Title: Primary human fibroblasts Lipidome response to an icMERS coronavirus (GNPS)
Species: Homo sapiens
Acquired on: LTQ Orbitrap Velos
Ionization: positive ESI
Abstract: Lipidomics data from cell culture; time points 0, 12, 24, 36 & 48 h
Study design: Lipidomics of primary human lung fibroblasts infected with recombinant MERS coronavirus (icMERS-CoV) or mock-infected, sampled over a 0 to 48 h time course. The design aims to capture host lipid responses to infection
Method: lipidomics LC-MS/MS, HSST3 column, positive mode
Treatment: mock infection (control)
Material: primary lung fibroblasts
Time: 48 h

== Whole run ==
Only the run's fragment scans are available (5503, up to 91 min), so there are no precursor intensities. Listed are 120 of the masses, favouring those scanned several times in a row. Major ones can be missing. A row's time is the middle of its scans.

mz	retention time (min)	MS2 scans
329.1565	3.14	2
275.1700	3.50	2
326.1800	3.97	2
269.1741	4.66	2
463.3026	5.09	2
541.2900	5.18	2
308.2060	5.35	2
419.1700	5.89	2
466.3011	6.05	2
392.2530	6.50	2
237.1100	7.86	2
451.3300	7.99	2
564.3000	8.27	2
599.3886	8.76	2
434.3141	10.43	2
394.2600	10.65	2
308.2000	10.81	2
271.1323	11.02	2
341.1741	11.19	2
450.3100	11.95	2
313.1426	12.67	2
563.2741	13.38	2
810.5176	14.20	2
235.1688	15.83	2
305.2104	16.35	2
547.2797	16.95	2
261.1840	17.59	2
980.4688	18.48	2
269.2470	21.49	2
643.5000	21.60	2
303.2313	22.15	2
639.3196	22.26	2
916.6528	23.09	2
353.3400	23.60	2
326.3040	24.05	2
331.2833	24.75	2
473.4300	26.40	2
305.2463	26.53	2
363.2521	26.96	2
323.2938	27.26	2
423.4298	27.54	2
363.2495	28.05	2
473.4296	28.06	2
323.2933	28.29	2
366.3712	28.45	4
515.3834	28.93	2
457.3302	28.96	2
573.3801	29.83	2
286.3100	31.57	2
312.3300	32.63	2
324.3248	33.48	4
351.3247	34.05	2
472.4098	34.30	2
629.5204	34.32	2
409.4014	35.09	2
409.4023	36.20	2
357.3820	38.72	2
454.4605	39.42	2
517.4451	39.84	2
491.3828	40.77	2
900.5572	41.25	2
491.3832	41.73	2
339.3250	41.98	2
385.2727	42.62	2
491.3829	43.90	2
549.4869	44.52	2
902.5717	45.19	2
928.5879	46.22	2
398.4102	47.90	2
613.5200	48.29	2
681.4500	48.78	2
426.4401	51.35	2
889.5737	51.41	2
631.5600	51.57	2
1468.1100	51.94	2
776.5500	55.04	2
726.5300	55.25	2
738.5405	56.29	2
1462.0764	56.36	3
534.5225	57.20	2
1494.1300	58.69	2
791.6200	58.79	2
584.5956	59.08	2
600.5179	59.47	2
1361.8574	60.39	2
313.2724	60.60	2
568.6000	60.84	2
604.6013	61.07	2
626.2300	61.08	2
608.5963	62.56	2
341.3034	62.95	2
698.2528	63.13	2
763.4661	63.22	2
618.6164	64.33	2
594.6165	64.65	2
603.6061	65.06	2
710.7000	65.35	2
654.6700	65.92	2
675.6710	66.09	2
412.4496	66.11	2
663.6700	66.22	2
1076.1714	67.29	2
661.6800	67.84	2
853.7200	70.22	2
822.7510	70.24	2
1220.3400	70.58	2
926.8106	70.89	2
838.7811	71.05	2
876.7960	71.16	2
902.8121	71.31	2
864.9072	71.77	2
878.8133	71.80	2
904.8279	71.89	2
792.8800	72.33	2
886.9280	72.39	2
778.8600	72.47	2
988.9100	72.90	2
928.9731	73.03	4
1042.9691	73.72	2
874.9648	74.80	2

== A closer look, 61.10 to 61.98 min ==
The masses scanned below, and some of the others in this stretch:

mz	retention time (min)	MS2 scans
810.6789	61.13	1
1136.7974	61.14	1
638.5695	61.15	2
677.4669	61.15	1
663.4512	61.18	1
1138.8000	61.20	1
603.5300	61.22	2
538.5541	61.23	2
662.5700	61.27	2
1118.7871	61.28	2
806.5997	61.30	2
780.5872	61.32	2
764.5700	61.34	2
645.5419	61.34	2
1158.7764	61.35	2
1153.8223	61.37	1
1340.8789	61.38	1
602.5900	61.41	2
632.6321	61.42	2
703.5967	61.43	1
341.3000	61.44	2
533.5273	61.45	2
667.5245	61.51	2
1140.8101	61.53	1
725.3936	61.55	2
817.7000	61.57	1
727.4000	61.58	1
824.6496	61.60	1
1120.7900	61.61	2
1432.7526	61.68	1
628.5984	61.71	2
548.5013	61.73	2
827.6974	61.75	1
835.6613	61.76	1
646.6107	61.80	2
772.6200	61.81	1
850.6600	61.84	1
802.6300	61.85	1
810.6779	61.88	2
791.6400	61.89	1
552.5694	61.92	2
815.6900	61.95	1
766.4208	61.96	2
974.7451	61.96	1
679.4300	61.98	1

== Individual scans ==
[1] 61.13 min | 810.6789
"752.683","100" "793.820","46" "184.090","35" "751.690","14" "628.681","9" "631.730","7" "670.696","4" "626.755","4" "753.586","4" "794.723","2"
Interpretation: Tentatively the lipid HexCer 42:1;O3 (C48H93NO9, [M+H-H2O]+).

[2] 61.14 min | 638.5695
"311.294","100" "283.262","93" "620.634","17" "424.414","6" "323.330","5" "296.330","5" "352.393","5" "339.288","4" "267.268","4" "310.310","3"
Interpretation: Likely formula C39H72O5 ([M+NH4]+, ion C39H76NO5+). This scan alone may not settle the call.
Peak assignments: 424.414 = C27H54NO2+; 352.393 = C24H50N+; 339.288 = C21H39O3+; 323.330 = C22H43O+; 311.294 = C20H39O2+; 296.330 = C20H42N+; 283.262 = C18H35O2+; 267.268 = C18H35O+

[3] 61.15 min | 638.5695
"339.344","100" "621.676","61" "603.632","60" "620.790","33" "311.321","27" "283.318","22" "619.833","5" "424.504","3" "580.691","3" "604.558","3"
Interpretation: Ion formula probably C39H76NO5+. Much of the strong signal is not assigned to this ion.

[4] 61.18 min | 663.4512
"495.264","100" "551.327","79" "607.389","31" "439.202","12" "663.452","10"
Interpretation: [M+H]+ of C42H63O4P; probably Tris(2,4-di-tert-butylphenyl)phosphate, CC(C)(C)c1ccc(OP(=O)(Oc2ccc(C(C)(C)C)cc2C(C)(C)C)Oc2ccc(C(C)(C)C)cc2C(C)(C)C)c(C(C)(C)C)c1 or a near isomer. Likely class: Organic phosphoric acids and derivatives.
Peak assignments: 663.452 = C42H64O4P+ precursor; 607.389 = C38H56O4P+; 551.327 = C34H48O4P+; 495.264 = C30H40O4P+; 439.202 = C26H32O4P+
Possible structures for C42H63O4P [M+H]+ (probability): Tris(2,4-di-tert-butylphenyl)phosphate, CC(C)(C)c1ccc(OP(=O)(Oc2ccc(C(C)(C)C)cc2C(C)(C)C)Oc2ccc(C(C)(C)C)cc2C(C)(C)C)c(C(C)(C)C)c1, p=40%; tris(3,5-ditert-butylphenyl) phosphate, CC(C)(C)c1cc(OP(=O)(Oc2cc(C(C)(C)C)cc(C(C)(C)C)c2)Oc2cc(C(C)(C)C)cc(C(C)(C)C)c2)cc(C(C)(C)C)c1, p=4%; not listed, p=56%

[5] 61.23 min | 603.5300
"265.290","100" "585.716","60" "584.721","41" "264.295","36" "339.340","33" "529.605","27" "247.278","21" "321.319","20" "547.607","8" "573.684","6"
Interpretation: The ion is C39H71O4+. This scan alone may not settle the call. Much of the strong signal is not assigned to this ion.

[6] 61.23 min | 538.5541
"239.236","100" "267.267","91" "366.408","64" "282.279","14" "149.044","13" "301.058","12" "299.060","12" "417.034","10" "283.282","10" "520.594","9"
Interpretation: Likely formula C35H71NO2 ([M+H]+, ion C35H72NO2+).
Peak assignments: 366.408 = C25H52N+; 282.279 = C18H36NO+; 267.267 = C18H35O+; 239.236 = C16H31O+

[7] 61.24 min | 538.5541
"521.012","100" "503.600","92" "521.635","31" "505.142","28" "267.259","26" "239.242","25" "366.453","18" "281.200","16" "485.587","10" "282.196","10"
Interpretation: Ion formula probably C35H72NO2+. Much of the strong signal is not assigned to this ion.

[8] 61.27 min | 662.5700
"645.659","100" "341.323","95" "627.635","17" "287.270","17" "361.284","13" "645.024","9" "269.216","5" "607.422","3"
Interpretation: Ion formula probably C41H76NO5+. This scan alone may not settle the call. Much of the strong signal is not assigned to this ion.

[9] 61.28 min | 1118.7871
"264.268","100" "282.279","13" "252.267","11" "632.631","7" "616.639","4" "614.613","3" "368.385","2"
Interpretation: Tentatively CCCCCCCCCCCCCC=CC(O)C(COC1OC(CO)C(OC2OC(CO)C(OC3OC(CO)C(O)C(O)C3O)C(O)C2O)C(O)C1O)NC(=O)CCCCCCCCCCCCCCCCCCCCCCC or a related isomer (C60H113NO18, [M+H-H2O]+). Likely class: Sphingolipids.
Peak assignments: 632.631 = C42H82NO2+; 282.279 = C18H36NO+; 264.268 = C18H34N+; 252.267 = C17H34N+
Possible structures for C60H113NO18 [M+H-H2O]+ (probability): CCCCCCCCCCCCCC=CC(O)C(COC1OC(CO)C(OC2OC(CO)C(OC3OC(CO)C(O)C(O)C3O)C(O)C2O)C(O)C1O)NC(=O)CCCCCCCCCCCCCCCCCCCCCCC, p=15%; CCCCCCCCCCCCCC=CC(O)C(COC1OC(CO)C(O)C(OC2OC(CO)C(O)C(O)C2O)C1OC1OC(CO)C(O)C(O)C1O)NC(=O)CCCCCCCCCCCCCCCCCCCCCCC, p=7%; CCCCCCCCCCCCCC=CC(O)C(COC1OC(COC2OC(CO)C(OC3OC(CO)C(O)C(O)C3O)C(O)C2O)C(O)C(O)C1O)NC(=O)CCCCCCCCCCCCCCCCCCCCCCC, p=6%; iGb3Cer d18:1/24:0, CCCCCCCCCCCCCC=CC(O)C(COC1OC(CO)C(OC2OC(CO)C(O)C(OC3OC(CO)C(O)C(O)C3O)C2O)C(O)C1O)NC(=O)CCCCCCCCCCCCCCCCCCCCCCC, p=6%; not listed, p=66%

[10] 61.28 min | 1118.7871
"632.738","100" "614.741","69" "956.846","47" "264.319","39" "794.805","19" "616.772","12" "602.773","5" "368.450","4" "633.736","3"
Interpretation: The ion is C60H112NO17+. This scan alone may not settle the call. Much of the strong signal is not assigned to this ion.

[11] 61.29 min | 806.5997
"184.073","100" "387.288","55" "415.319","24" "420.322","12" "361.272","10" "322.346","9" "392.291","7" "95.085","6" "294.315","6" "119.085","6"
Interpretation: Ion formula probably C47H85NO7P+.
Peak assignments: 420.322 = C22H47NO4P+; 415.319 = C27H43O3+; 392.291 = C20H43NO4P+; 387.288 = C25H39O3+; 361.272 = C23H37O3+; 322.346 = C22H44N+; 294.315 = C20H40N+; 184.073 = C5H15NO4P+; 119.085 = C9H11+; 95.085 = C7H11+

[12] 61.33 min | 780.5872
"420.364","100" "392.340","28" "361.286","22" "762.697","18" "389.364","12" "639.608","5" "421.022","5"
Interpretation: Ion formula probably C45H83NO7P+. This scan alone may not settle the call.
Peak assignments: 639.608 = C44H79O2+; 420.364 = C30H46N+

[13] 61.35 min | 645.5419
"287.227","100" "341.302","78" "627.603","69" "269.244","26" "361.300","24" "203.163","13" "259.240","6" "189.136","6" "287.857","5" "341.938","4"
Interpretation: Ion formula probably C41H73O5+. This scan alone may not settle the call. Much of the strong signal is not assigned to this ion.

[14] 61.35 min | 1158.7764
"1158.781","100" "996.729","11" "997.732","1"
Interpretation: Tentatively CCCCCCCCCCCCCC=CC(O)C(COC1OC(CO)C(O)C(OC2OC(CO)C(O)C(O)C2O)C1OC1OC(CO)C(O)C(O)C1O)NC(=O)CCCCCCCCCCCCCCCCCCCCCCC or a related isomer (C60H113NO18, [M+Na]+). Likely class: Sphingolipids.
Peak assignments: 1158.781 = C60H113NNaO18+ precursor; 996.729 = C54H103NNaO13+
Possible structures for C60H113NO18 [M+Na]+ (probability): CCCCCCCCCCCCCC=CC(O)C(COC1OC(CO)C(O)C(OC2OC(CO)C(O)C(O)C2O)C1OC1OC(CO)C(O)C(O)C1O)NC(=O)CCCCCCCCCCCCCCCCCCCCCCC, p=28%; CCCCCCCCCCCCCC=CC(O)C(COC1OC(COC2OC(CO)C(OC3OC(CO)C(O)C(O)C3O)C(O)C2O)C(O)C(O)C1O)NC(=O)CCCCCCCCCCCCCCCCCCCCCCC, p=9%; CCCCCCCCCCCCCC=CC(O)C(COC1OC(CO)C(OC2OC(CO)C(OC3OC(CO)C(O)C(O)C3O)C(O)C2O)C(O)C1O)NC(=O)CCCCCCCCCCCCCCCCCCCCCCC, p=7%; iGb3Cer d18:1/24:0, CCCCCCCCCCCCCC=CC(O)C(COC1OC(CO)C(OC2OC(CO)C(O)C(OC3OC(CO)C(O)C(O)C3O)C2O)C(O)C1O)NC(=O)CCCCCCCCCCCCCCCCCCCCCCC, p=5%; not listed, p=51%

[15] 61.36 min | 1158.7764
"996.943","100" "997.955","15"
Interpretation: Ion formula probably C60H113NNaO18+. This scan alone may not settle the call.

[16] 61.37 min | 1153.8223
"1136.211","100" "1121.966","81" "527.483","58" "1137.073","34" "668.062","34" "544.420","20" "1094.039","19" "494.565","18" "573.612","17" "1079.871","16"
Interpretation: Elutes with scan 14, and the two masses fit one molecule, C60H113NO18, as [M+Na]+ there and [M+NH4]+ here. The ion is then C60H117N2O18+.

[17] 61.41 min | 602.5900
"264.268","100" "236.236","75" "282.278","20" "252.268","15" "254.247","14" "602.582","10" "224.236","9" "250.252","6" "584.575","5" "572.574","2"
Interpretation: Likely inorganic or metal-containing ion. This scan alone may not settle the call.

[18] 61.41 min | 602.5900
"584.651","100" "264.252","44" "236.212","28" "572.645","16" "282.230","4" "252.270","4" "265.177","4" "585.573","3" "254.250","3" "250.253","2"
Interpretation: Likely inorganic or metal-containing ion. This scan alone may not settle the call.

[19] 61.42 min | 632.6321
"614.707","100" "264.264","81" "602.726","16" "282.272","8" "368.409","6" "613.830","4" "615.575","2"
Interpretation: Ion formula probably C42H82NO2+. Much of the strong signal is not assigned to this ion.

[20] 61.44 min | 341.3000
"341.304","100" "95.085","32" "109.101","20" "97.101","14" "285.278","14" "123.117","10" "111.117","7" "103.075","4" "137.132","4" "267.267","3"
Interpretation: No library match. Formula: undetermined. Low-mass fragments fit 137.132 C10H17+, 123.117 C9H15+, 111.117 C8H15+, 109.101 C8H13+, 97.101 C7H13+, 95.085 C7H11+.

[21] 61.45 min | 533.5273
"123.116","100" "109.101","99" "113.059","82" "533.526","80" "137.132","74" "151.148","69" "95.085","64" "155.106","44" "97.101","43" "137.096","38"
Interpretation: The ion is C36H69O2+.
Peak assignments: 533.526 = C36H69O2+ precursor; 155.106 = C9H15O2+; 151.148 = C11H19+; 137.132 = C10H17+; 137.096 = C9H13O+; 123.116 = C9H15+; 113.059 = C6H9O2+; 109.101 = C8H13+; 97.101 = C7H13+; 95.085 = C7H11+

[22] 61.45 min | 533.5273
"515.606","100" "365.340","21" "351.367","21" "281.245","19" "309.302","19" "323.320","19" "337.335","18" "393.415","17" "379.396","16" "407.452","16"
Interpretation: Ion formula probably C36H69O2+. Much of the strong signal is not assigned to this ion.

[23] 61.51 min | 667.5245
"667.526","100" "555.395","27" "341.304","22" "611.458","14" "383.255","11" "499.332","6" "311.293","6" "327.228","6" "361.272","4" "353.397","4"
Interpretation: The ion is C41H72NaO5+. Likely class: Glycerolipids.
Peak assignments: 667.526 = C41H72NaO5+ precursor; 383.255 = C23H36NaO3+; 341.304 = C21H41O3+; 327.228 = C20H32NaO2+; 311.293 = C20H39O2+

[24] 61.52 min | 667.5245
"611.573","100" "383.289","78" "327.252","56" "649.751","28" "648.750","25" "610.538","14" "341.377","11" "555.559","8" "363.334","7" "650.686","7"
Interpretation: The ion is C41H72NaO5+. This scan alone may not settle the call.

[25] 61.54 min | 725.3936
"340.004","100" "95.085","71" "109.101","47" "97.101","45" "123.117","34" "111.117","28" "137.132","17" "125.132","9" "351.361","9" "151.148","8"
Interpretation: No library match. Formula: undetermined. Low-mass fragments fit 151.148 C11H19+, 137.132 C10H17+, 125.132 C9H17+, 123.117 C9H15+, 111.117 C8H15+, 109.101 C8H13+, 97.101 C7H13+, 95.085 C7H11+.

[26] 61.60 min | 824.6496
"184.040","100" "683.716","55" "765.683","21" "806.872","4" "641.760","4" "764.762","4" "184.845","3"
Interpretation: Likely formula C48H90NO7P ([M+H]+, ion C48H91NO7P+). This scan alone may not settle the call.
Peak assignments: 184.040 = C11H6NO2+

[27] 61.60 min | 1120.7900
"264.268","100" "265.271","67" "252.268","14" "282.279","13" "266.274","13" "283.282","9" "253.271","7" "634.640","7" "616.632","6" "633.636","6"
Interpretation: Likely formula C60H113NO18 ([M+H-H2O]+, ion C60H112NO17+). The selected precursor is its M+2 isotope peak.

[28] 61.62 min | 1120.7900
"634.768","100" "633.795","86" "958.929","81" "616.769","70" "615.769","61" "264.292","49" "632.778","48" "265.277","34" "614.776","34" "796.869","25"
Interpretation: Ion formula probably C60H112NO17+. The selected precursor is its M+2 isotope peak.

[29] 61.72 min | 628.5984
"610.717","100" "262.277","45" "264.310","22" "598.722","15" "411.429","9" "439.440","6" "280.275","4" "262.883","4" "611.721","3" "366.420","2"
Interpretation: The ion is C42H78NO2+. This scan alone may not settle the call. Much of the strong signal is not assigned to this ion.

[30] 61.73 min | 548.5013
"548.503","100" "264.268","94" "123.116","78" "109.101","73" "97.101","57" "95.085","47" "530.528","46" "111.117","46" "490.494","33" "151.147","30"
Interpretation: Probably Cer 35:3;O2, C35H65NO3, as [M+H]+.
Peak assignments: 548.503 = C35H66NO3+ precursor; 490.494 = C33H64NO+; 264.268 = C18H34N+; 151.147 = C11H19+; 123.116 = C9H15+; 111.117 = C8H15+; 109.101 = C8H13+; 97.101 = C7H13+; 95.085 = C7H11+

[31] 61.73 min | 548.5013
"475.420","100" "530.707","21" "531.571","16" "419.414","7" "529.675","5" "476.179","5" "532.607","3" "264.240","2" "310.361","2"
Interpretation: Ion formula probably C35H66NO3+. This scan alone may not settle the call. Much of the strong signal is not assigned to this ion.

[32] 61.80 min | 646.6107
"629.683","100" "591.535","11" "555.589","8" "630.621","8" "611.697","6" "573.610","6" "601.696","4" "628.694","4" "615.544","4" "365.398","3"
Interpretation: Likely inorganic or metal-containing ion.

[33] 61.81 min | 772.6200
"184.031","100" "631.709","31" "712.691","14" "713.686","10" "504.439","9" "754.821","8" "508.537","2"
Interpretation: Tentatively the lipid PC O-36:2 (C44H86NO7P, [M+H]+). This scan alone may not settle the call.
Peak assignments: 504.439 = C32H58NO3+

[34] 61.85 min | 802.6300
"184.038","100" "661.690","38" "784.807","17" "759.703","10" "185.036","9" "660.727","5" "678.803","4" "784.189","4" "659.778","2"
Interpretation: Tentatively the lipid PE 40:1 (C45H88NO8P, [M+H]+).
Peak assignments: 185.036 = C8H10O3P+; 184.038 = C11H6NO2+

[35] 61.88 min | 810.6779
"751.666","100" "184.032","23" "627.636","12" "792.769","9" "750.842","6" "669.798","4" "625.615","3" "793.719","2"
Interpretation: Tentatively the lipid HexCer 42:2;O2 (C48H91NO8, [M+H]+). This scan alone may not settle the call.

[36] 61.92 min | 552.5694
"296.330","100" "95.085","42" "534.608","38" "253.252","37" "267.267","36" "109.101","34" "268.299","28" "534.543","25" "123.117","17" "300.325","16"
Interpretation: Likely formula C36H73NO2 ([M+H]+, ion C36H74NO2+).
Peak assignments: 300.325 = C19H42NO+; 296.330 = C20H42N+; 268.299 = C18H38N+; 267.267 = C18H35O+; 253.252 = C17H33O+; 123.117 = C9H15+; 109.101 = C8H13+; 95.085 = C7H11+
Possible structures for C36H73NO2 [M+H]+ (probability): N-(1-hydroxyoctadecan-2-yl)octadecanamide, CCCCCCCCCCCCCCCCCC(=O)NC(CO)CCCCCCCCCCCCCCCC, p=6%; N-hydroxy-N-octadecyloctadecanamide, CCCCCCCCCCCCCCCCCCN(O)C(=O)CCCCCCCCCCCCCCCCC, p=5%; not listed, p=89%

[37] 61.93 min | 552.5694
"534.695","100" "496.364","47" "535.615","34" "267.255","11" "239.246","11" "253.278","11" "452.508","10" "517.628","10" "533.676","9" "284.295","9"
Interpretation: Ion formula probably C36H74NO2+.

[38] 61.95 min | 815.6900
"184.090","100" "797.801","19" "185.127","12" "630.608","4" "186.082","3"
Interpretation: Ion formula probably C47H94N2O6P+. The selected precursor is its M+2 isotope peak.

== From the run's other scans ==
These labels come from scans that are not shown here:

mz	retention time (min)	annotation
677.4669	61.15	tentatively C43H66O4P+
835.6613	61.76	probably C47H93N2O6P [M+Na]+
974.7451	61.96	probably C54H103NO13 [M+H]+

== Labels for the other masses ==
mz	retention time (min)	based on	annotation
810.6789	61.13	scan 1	tentatively HexCer 42:1;O3, C48H93NO9 [M+H-H2O]+
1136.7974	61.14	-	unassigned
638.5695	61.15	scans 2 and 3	probably C39H72O5 [M+NH4]+
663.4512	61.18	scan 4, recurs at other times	likely Tris(2,4-di-tert-butylphenyl)phosphate or an isomer, C42H63O4P [M+H]+, usually a lab contaminant (perhaps background, or a peak's tail)
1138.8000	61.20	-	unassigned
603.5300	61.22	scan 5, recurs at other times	probably C39H71O4+ (the spectrum may be mixed) (perhaps background, or a peak's tail)
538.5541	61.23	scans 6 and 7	probably C35H71NO2 [M+H]+
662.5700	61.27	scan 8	tentatively C41H76NO5+ (the spectrum may be mixed)
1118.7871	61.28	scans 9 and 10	tentatively CCCCCCCCCCCCCC=CC(O)C(COC1OC(CO)C(OC2OC(CO)C(OC3OC(CO)C(O)C(O)C3O)C(O)C2O)C(O)C1O)NC(=O)CCCCCCCCCCCCCCCCCCCCCCC or an isomer, C60H113NO18 [M+H-H2O]+
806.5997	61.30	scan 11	tentatively C47H85NO7P+
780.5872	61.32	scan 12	tentatively C45H83NO7P+
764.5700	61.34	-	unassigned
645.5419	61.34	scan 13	tentatively C41H73O5+ (the spectrum may be mixed)
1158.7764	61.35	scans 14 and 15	tentatively CCCCCCCCCCCCCC=CC(O)C(COC1OC(CO)C(O)C(OC2OC(CO)C(O)C(O)C2O)C1OC1OC(CO)C(O)C(O)C1O)NC(=O)CCCCCCCCCCCCCCCCCCCCCCC or an isomer, C60H113NO18 [M+Na]+
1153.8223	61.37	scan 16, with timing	probably [M+NH4]+ of the molecule that gives 1158.7764 (C60H113NO18)
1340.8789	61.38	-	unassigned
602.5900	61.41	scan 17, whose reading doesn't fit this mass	unassigned
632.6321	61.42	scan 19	tentatively C42H82NO2+ (the spectrum may be mixed)
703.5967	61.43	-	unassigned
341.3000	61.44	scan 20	unassigned
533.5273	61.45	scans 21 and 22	C36H69O2+
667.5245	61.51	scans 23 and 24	C41H72NaO5+
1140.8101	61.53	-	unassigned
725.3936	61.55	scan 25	unassigned
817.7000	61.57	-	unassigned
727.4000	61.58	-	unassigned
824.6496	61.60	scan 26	probably C48H90NO7P [M+H]+
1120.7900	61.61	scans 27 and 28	perhaps an isotope peak of C60H112NO17+
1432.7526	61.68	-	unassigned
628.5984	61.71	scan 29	probably C42H78NO2+ (the spectrum may be mixed)
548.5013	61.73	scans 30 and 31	likely Cer 35:3;O2, C35H65NO3 [M+H]+
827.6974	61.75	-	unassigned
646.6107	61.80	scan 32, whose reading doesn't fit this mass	unassigned
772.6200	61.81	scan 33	tentatively PC O-36:2, C44H86NO7P [M+H]+
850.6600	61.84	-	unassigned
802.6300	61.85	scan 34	tentatively PE 40:1, C45H88NO8P [M+H]+
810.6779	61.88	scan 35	tentatively HexCer 42:2;O2, C48H91NO8 [M+H]+
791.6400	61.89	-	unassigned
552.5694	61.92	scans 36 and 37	probably C36H73NO2 [M+H]+
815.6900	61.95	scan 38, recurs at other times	perhaps an isotope peak of C47H94N2O6P+ (perhaps background, or a peak's tail)
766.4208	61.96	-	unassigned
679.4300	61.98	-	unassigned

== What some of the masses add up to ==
- At 61.35 min, 2 masses probably come from one molecule, tentatively CCCCCCCCCCCCCC=CC(O)C(COC1OC(CO)C(O)C(OC2OC(CO)C(O)C(O)C2O)C1OC1OC(CO)C(O)C(O)C1O)NC(=O)CCCCCCCCCCCCCCCCCCCCCCC or an isomer (C60H113NO18): 1158.7764 [M+Na]+ and 1153.8223 [M+NH4]+.